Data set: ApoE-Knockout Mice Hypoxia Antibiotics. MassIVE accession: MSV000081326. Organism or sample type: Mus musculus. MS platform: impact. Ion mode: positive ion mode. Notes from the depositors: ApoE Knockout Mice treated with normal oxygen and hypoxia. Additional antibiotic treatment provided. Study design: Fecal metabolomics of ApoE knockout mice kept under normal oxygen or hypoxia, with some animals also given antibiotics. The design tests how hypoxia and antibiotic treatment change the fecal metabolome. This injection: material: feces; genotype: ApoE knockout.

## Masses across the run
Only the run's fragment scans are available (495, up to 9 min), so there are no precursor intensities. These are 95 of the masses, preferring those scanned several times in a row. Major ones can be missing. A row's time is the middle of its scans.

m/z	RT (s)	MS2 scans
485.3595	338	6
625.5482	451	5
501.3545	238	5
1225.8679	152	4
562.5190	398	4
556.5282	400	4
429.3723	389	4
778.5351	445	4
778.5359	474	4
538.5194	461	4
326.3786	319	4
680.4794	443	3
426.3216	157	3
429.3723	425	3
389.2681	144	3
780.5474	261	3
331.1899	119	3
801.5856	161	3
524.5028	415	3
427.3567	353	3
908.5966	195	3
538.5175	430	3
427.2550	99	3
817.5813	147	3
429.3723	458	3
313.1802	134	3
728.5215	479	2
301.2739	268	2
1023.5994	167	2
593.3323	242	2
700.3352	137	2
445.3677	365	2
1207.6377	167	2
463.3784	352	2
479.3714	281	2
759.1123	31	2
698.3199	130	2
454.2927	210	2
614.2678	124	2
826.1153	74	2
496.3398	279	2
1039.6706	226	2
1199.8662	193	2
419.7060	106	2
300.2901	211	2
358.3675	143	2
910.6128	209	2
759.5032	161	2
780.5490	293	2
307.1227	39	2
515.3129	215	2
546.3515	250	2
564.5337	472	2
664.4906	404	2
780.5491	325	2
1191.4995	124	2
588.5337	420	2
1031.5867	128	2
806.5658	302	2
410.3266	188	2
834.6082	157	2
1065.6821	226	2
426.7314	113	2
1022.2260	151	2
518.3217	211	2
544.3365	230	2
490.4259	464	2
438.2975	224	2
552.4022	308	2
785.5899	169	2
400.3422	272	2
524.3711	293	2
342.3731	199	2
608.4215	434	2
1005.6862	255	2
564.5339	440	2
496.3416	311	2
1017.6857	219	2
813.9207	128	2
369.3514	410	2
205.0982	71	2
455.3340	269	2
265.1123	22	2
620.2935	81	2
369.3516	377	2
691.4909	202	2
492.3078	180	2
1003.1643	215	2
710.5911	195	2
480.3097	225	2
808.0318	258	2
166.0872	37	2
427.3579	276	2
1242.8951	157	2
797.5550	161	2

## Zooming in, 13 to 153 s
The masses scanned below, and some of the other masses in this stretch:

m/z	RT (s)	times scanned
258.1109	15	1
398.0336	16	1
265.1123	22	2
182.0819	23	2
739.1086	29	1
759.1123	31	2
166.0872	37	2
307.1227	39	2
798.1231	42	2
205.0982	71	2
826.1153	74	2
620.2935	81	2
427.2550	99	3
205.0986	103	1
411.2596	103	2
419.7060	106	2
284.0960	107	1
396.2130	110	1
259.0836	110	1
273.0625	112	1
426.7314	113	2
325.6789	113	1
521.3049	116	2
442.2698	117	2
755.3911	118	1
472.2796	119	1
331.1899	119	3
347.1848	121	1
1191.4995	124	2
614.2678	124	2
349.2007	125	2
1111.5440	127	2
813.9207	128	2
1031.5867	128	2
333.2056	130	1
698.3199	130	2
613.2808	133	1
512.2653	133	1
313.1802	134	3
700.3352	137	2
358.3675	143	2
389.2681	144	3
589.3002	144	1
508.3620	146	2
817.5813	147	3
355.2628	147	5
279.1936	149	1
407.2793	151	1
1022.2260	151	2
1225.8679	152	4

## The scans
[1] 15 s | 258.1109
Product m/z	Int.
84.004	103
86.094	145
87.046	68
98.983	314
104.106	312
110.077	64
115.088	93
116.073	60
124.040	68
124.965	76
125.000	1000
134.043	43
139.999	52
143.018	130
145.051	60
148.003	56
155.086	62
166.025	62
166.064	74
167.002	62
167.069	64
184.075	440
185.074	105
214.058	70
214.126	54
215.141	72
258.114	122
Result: Ion formula C8H21NO6P+; adduct and structure open. (p = 0.98). Class: Glycerophospholipids. This scan alone may not settle the call.
Peaks:
  98.983 H4O4P+
  124.040 C6H6NO2+
  125.000 C2H6O4P+
  166.064 C5H13NO3P+ (C3H8O3 lost)

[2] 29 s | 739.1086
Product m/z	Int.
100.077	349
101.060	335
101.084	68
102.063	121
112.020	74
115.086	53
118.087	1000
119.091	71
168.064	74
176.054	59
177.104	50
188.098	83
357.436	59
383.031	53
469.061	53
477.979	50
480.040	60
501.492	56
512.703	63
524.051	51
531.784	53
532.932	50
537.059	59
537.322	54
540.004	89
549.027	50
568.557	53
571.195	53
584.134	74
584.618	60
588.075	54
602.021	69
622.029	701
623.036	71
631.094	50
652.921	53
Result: By mass alone: 118.087 C5H12NO2+, 115.086 C5H11N2O+, 101.060 C5H9O2+.

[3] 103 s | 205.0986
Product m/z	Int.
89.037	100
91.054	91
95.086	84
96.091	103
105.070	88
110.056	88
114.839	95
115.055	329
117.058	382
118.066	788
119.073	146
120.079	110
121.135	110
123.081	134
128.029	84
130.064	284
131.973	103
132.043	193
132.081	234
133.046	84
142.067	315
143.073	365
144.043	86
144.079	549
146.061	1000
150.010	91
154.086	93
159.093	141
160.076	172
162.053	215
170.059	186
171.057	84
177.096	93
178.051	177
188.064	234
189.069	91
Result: Mass differences fit CH2O2 to 159.093. By mass alone: 132.081 C9H10N+, 118.066 C8H8N+, 115.055 C9H7+, 105.070 C8H9+, 95.086 C7H11+, 91.054 C7H7+.

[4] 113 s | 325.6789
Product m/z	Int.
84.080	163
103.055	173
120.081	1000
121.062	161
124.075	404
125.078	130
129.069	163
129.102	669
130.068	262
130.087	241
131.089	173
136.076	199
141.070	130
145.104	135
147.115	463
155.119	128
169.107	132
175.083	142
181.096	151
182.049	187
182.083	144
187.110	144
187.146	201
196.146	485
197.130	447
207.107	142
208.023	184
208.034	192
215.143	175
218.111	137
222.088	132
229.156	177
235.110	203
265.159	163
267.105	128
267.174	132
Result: By mass alone: 120.081 C8H10N+, 103.055 C8H7+, 84.080 C5H10N+. Commonly read as 120.081 (phenylalanine immonium), 84.080 (lysine or pipecolate immonium), though other structures fit.

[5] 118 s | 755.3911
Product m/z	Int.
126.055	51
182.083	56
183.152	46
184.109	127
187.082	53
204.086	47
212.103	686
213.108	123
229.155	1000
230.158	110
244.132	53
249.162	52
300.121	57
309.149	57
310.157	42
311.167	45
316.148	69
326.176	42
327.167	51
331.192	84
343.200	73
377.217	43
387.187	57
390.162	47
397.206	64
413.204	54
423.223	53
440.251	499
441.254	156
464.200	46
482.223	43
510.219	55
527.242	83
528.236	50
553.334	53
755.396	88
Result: C33H55N8O12+; most likely C33H54N8O12 as [M+H]+. No structure assigned. (p = 0.96).
Peaks:
  126.055 C6H8NO2+
  184.109 C8H14N3O2+
  187.082 C6H11N4O3+
  212.103 C9H14N3O3+
  229.155 C11H21N2O3+
  249.162 C14H21N2O2+
  309.149 C20H21O3+
  310.157 C18H20N3O2+
  316.148 C8H22N5O8+
  326.176 C20H24NO3+
  464.200 C17H30N5O10+
  527.242 C17H35N8O11+
  755.396 C33H55N8O12+ precursor

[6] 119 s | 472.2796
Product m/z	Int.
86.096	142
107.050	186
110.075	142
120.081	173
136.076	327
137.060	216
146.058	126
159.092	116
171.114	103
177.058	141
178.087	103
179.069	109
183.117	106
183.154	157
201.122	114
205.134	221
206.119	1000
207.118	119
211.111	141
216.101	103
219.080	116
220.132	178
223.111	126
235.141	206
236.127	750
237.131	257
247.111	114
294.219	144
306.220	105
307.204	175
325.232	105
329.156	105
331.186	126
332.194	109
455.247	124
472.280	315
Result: Formula candidates: C26H38N3O5+, score 0.11. By mass alone: 159.092 C10H11N2+, 120.081 C8H10N+, 86.096 C5H12N+. Commonly read as 120.081 (phenylalanine immonium), though other structures fit.

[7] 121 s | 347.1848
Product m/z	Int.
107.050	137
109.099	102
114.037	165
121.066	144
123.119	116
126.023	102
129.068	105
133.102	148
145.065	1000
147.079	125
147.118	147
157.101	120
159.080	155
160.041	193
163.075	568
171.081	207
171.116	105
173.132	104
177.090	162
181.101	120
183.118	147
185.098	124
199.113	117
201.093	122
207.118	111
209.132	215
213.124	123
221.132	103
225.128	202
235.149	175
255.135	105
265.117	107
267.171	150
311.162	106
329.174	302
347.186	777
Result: Ion formula C20H27O5+; adduct and structure open. (p = 0.99).
Peaks:
  107.050 C7H7O+
  133.102 C10H13+
  145.065 C10H9O+
  147.118 C11H15+
  157.101 C12H13+
  159.080 C11H11O+
  163.075 C10H11O2+
  171.081 C12H11O+
  173.132 C13H17+
  181.101 C14H13+
  183.118 C14H15+
  199.113 C14H15O+
  209.132 C16H17+
  221.132 C17H17+
  225.128 C16H17O+
  235.149 C18H19+
  329.174 C20H25O4+ (H2O lost)
  347.186 C20H27O5+ precursor

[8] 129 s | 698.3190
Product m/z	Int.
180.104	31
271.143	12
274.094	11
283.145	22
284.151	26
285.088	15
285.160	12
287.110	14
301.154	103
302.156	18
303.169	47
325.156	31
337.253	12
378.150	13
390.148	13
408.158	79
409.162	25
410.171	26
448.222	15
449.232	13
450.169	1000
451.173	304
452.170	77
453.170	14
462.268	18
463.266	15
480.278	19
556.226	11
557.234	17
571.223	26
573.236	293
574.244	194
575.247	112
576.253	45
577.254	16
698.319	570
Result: C35H48N5O8S+; most likely C35H47N5O8S as [M+H]+. No structure assigned. (p = 0.74).
Structure candidates for C35H47N5O8S [M+H]+, most likely first:
  C=CC1=C(C)C(Cc2[nH]c(Cc3[nH]c(CC4NC(=O)C(CC)=C4C)c(C)c3CCC(=O)O)c(CCC(=O)NCCS(=O)(=O)O)c2C)NC1=O (in silico) 15%
  not listed 85%
Peaks:
  452.170 C25H26NO7+
  573.236 C28H37N4O7S+
  574.244 C33H36NO8+
  698.319 C35H48N5O8S+ precursor

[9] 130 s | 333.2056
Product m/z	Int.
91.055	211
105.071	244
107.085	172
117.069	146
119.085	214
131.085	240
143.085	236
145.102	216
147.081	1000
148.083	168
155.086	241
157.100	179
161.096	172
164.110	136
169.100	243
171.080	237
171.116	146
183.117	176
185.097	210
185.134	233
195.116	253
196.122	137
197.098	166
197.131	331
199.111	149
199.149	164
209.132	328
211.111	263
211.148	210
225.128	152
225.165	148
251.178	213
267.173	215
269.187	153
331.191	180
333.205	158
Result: C20H29O4+; most likely C20H28O4 as [M+H]+. No structure assigned. (p = 0.96).
Peaks:
  91.055 C7H7+
  105.071 C8H9+
  107.085 C8H11+
  117.069 C9H9+
  131.085 C10H11+
  143.085 C11H11+
  145.102 C11H13+
  147.081 C10H11O+
  155.086 C12H11+
  161.096 C11H13O+
  171.080 C12H11O+
  183.117 C14H15+
  185.097 C13H13O+
  199.149 C15H19+
  211.148 C16H19+
  225.165 C17H21+
  251.178 C19H23+
  267.173 C19H23O+
  333.205 C20H29O4+ precursor

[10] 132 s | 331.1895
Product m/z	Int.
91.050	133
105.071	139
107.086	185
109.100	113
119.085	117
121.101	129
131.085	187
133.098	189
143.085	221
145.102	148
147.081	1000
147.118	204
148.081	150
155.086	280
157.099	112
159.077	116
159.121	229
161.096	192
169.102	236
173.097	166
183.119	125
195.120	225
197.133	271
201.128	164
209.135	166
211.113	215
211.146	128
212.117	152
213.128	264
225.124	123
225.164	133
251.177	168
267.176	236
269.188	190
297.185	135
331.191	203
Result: C20H27O4+; most likely C20H26O4 as [M+H]+. No structure assigned. (p = 0.75).
Peaks:
  105.071 C8H9+
  107.086 C8H11+
  121.101 C9H13+
  131.085 C10H11+
  143.085 C11H11+
  145.102 C11H13+
  147.081 C10H11O+
  155.086 C12H11+
  161.096 C11H13O+
  169.102 C13H13+
  173.097 C12H13O+
  197.133 C15H17+
  201.128 C14H17O+
  211.113 C15H15O+
  213.128 C15H17O+
  225.164 C17H21+
  267.176 C19H23O+ (CH2O2 + H2O lost)
  331.191 C20H27O4+ precursor

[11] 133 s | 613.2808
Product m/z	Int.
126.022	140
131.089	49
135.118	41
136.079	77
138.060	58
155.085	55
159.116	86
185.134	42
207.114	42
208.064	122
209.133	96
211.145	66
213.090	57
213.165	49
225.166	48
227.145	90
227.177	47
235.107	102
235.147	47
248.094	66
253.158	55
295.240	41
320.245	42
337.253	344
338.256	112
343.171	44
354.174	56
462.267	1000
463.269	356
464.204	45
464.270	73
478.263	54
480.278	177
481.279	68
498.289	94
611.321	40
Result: Tentatively 3-Sulfocholyltaurine, CC(CCC(=O)NCCS(=O)(=O)O)C1CCC2C3C(O)CC4CC(OS(=O)(=O)O)CCC4(C)C3CC(O)C12C or a related isomer (C26H45NO10S2, [M+NH4]+). (p = 0.52). Class: Steroids and steroid derivatives.
Structure candidates for C26H45NO10S2 [M+NH4]+, most likely first:
  3-Sulfocholyltaurine, CC(CCC(=O)NCCS(=O)(=O)O)C1CCC2C3C(O)CC4CC(OS(=O)(=O)O)CCC4(C)C3CC(O)C12C 27%
  CC(CCC(=O)NCCS(=O)(=O)O)C1CCC2C3C(OS(=O)(=O)O)CC4CC(O)CCC4(C)C3CC(O)C12C 14%
  CC(CCC(=O)NCCS(=O)(=O)O)C1CCC2C3C(O)CC4CC(O)CCC4(C)C3CC(OS(=O)(=O)O)C12C (in silico) 3%
  not listed 56%
Peaks:
  126.022 C2H8NO3S+
  131.089 C7H15S+
  136.079 C5H14NOS+
  155.085 C12H11+
  185.134 C14H17+
  207.114 C11H15N2O2+
  208.064 C7H14NO4S+
  211.145 C11H19N2O2+
  213.165 C16H21+
  227.177 C12H23N2O2+
  235.107 C12H15N2O3+
  248.094 C10H18NO4S+
  295.240 C17H31N2O2+
  354.174 C18H28NO4S+
  478.263 C22H40NO10+

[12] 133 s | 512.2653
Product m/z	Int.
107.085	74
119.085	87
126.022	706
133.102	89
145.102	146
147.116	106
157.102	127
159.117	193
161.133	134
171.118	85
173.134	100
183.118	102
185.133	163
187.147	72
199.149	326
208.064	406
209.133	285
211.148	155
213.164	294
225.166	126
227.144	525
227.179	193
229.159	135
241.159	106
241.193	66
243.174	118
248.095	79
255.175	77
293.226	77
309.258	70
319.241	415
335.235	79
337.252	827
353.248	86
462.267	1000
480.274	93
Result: Ion formula probably C26H42NO7S+. (p = 0.59).
Peaks:
  107.085 C8H11+
  119.085 C9H11+
  126.022 C2H8NO3S+
  133.102 C10H13+
  145.102 C11H13+
  147.116 C11H15+
  157.102 C12H13+
  159.117 C12H15+
  161.133 C12H17+
  171.118 C13H15+
  173.134 C13H17+
  183.118 C14H15+
  185.133 C14H17+
  199.149 C15H19+
  208.064 C7H14NO4S+
  209.133 C16H17+
  211.148 C16H19+
  213.164 C16H21+
  227.144 C16H19O+
  227.179 C17H23+
  229.159 C16H21O+
  241.159 C17H21O+
  243.174 C17H23O+
  248.095 C10H18NO4S+
  255.175 C18H23O+
  293.226 C22H29+
  309.258 C23H33+
  319.241 C24H31+
  337.252 C24H33O+
  353.248 C24H33O2+

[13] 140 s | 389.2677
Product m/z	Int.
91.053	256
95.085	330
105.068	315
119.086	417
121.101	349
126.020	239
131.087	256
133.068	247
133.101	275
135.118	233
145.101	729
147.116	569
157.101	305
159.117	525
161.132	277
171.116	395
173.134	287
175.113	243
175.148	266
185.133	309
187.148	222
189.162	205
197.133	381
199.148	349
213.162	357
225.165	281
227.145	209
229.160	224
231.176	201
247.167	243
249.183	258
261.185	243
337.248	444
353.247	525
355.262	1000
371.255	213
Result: Ion formula C24H37O4+; adduct and structure open. (p = 1.00). Class: Steroids and steroid derivatives.
Structure candidates for C24H40O6 [M+H-2H2O]+, most likely first:
  CC(CCC(=O)OO)C1CCC2C3C(O)CC4CC(O)CCC4(C)C3CC(O)C12C 14%
  1beta-Hydroxycholic acid, CC(CCC(=O)O)C1CCC2C3C(O)CC4CC(O)CC(O)C4(C)C3CC(O)C12C 4%
  not listed 82%
Peaks:
  95.085 C7H11+
  119.086 C9H11+
  121.101 C9H13+
  131.087 C10H11+
  133.101 C10H13+
  135.118 C10H15+
  145.101 C11H13+
  157.101 C12H13+
  159.117 C12H15+
  161.132 C12H17+
  175.148 C13H19+
  185.133 C14H17+
  187.148 C14H19+
  197.133 C15H17+
  199.148 C15H19+
  225.165 C17H21+
  229.160 C16H21O+
  231.176 C16H23O+
  261.185 C17H25O2+
  353.247 C24H33O2+ (2 H2O lost)

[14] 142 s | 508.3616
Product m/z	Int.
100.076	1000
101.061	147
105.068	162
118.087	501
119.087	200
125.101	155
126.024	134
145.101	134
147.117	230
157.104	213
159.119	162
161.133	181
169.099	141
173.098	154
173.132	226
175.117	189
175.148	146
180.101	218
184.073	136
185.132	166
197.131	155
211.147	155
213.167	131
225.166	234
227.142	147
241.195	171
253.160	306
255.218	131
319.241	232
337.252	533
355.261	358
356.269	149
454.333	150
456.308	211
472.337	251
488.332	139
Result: Ion formula C29H50NO6+; adduct and structure open.

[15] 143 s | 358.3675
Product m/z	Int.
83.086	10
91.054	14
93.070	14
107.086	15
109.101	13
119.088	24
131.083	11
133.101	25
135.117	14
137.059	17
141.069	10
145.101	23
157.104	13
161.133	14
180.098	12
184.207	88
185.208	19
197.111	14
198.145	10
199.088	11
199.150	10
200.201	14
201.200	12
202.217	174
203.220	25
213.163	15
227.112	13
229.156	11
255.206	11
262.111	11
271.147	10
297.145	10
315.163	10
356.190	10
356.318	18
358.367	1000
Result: Ion formula probably C22H48NO2+. (p = 0.77).
Peaks:
  83.086 C6H11+
  93.070 C7H9+
  107.086 C8H11+
  109.101 C8H13+
  135.117 C10H15+
  184.207 C12H26N+
  200.201 C12H26NO+
  202.217 C12H28NO+
  358.367 C22H48NO2+ precursor

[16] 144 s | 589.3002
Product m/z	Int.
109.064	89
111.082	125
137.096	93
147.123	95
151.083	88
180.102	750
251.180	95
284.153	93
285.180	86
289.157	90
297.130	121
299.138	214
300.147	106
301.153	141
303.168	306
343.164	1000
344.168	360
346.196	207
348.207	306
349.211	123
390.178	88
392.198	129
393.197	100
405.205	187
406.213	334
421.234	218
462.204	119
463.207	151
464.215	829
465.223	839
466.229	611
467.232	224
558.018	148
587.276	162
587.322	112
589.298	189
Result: C33H41N4O6+; most likely C33H40N4O6 as [M+H]+. No structure assigned. (p = 0.94). Class: Tetrapyrroles and derivatives.
Structure candidates for C33H40N4O6 [M+H]+, most likely first:
  C=CC1=C(C)C(CC2=NC(=Cc3[nH]c(CC4NC(=O)C(C)=C4CC)c(C)c3CCC(=O)O)C(CCC(=O)O)=C2C)NC1=O 50%
  not listed 50%
Peaks:
  109.064 C7H9O+
  111.082 C7H11O+
  137.096 C9H13O+
  180.102 C10H14NO2+
  251.180 C19H23+
  285.180 C14H25N2O4+
  289.157 C16H21N2O3+
  297.130 C22H17O+
  299.138 C17H19N2O3+
  300.147 C17H20N2O3+•
  301.153 C14H23NO6+•
  303.168 C12H23N4O5+
  343.164 C19H23N2O4+
  346.196 C15H28N3O6+
  348.207 C22H26N3O+
  392.198 C23H26N3O3+
  393.197 C27H25N2O+
  406.213 C24H28N3O3+
  421.234 C22H33N2O6+
  462.204 C26H28N3O5+
  466.229 C30H30N2O3+•
  589.298 C33H41N4O6+ precursor

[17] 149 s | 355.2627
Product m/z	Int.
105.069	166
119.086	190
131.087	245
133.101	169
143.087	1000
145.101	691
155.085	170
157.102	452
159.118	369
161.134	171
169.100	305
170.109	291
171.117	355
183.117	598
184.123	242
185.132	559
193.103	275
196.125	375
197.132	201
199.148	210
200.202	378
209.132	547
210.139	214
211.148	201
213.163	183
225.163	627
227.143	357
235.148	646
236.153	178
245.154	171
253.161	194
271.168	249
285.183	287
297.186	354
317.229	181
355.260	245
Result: Ion formula C24H35O2+; adduct and structure open. Possibly formed in the source. (p = 0.92).
Peaks:
  105.069 C8H9+
  119.086 C9H11+
  131.087 C10H11+
  133.101 C10H13+
  143.087 C11H11+
  145.101 C11H13+
  155.085 C12H11+
  157.102 C12H13+
  159.118 C12H15+
  161.134 C12H17+
  170.109 C13H14+•
  171.117 C13H15+
  183.117 C14H15+
  185.132 C14H17+
  193.103 C15H13+
  196.125 C15H16+•
  197.132 C15H17+
  199.148 C15H19+
  209.132 C16H17+
  211.148 C16H19+
  213.163 C16H21+
  225.163 C17H21+
  227.143 C16H19O+
  245.154 C16H21O2+
  253.161 C18H21O+
  271.168 C18H23O2+ (C6H12 lost)
  297.186 C20H25O2+ (C4H10 lost)
  355.260 C24H35O2+ precursor

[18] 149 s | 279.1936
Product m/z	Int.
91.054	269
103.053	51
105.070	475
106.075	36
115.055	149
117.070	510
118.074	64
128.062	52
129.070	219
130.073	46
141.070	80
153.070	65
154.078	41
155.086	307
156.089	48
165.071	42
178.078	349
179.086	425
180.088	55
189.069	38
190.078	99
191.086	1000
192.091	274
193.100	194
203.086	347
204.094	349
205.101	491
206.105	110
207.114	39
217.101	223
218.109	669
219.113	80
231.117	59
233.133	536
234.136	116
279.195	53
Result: By mass alone: 117.070 C9H9+, 105.070 C8H9+, 91.054 C7H7+. Commonly read as 91.054 (benzyl or tropylium), though other structures fit.

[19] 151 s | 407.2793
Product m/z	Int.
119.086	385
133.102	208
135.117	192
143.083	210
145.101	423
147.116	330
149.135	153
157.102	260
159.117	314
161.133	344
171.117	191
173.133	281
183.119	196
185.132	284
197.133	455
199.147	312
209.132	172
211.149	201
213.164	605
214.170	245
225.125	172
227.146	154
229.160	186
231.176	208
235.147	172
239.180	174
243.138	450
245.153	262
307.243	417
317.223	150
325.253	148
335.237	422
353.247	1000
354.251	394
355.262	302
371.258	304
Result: Formula C24H38O5, ion [M+H]+. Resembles 3-alpha-7-beta-12-keto (CC(CCC(=O)O)C1CCC2C3C(O)CC4CC(O)CCC4(C)C3CC(=O)C12C) but not peak for peak; possibly an isomer. Compound class: Lipids and lipid-like molecules / Steroids and steroid derivatives.
Peaks:
  119.086 C9H11+
  133.102 C10H13+
  145.101 C11H13+
  147.116 C11H15+
  157.102 C12H13+
  159.117 C12H15+
  161.133 C12H17+
  171.117 C13H15+
  173.133 C13H17+
  185.132 C14H17+
  197.133 C15H17+
  199.147 C15H19+
  209.132 C16H17+
  211.149 C16H19+
  213.164 C16H21+
  229.160 C16H21O+
  231.176 C16H23O+
  245.153 C16H21O2+
  307.243 C23H31+
  325.253 C23H33O+
  335.237 C24H31O+
  353.247 C24H33O2+ (3 H2O lost)
  371.258 C24H35O3+ (2 H2O lost)

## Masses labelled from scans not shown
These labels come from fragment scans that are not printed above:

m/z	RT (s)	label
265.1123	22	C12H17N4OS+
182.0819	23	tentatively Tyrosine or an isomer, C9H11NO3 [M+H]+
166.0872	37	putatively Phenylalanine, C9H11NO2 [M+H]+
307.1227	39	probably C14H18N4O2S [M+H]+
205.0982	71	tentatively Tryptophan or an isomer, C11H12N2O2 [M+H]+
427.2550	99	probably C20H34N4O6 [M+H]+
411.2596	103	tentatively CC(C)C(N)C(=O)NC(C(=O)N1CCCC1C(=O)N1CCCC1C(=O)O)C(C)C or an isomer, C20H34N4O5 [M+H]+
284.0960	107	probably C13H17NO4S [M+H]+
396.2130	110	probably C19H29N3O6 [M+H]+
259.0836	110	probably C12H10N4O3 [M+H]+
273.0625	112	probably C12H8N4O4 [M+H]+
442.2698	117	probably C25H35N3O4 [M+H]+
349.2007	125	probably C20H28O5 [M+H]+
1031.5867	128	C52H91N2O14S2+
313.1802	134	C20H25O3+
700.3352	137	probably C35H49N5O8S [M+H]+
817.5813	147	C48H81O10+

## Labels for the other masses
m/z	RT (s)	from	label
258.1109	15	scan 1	probably C8H21NO6P+
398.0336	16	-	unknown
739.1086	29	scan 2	unknown
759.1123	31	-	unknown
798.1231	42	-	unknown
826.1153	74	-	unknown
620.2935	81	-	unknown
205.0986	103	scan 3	unknown
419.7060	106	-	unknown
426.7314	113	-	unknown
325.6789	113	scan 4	unknown
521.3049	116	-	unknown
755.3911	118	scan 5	probably C33H54N8O12 [M+H]+
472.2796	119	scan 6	unknown
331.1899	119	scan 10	probably C20H26O4 [M+H]+
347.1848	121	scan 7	C20H27O5+
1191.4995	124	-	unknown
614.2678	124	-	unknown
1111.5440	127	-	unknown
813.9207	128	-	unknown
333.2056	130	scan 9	probably C20H28O4 [M+H]+
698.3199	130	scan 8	probably C35H47N5O8S [M+H]+
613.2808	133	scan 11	tentatively 3-Sulfocholyltaurine or an isomer, C26H45NO10S2 [M+NH4]+
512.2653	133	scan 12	tentatively C26H42NO7S+
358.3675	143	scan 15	tentatively C22H48NO2+
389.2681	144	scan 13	C24H37O4+
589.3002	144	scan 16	probably C33H40N4O6 [M+H]+
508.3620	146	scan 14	probably C29H50NO6+
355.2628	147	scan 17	C24H35O2+
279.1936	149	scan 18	unknown
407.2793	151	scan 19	tentatively 3-alpha-7-beta-12-keto or an isomer, C24H38O5 [M+H]+
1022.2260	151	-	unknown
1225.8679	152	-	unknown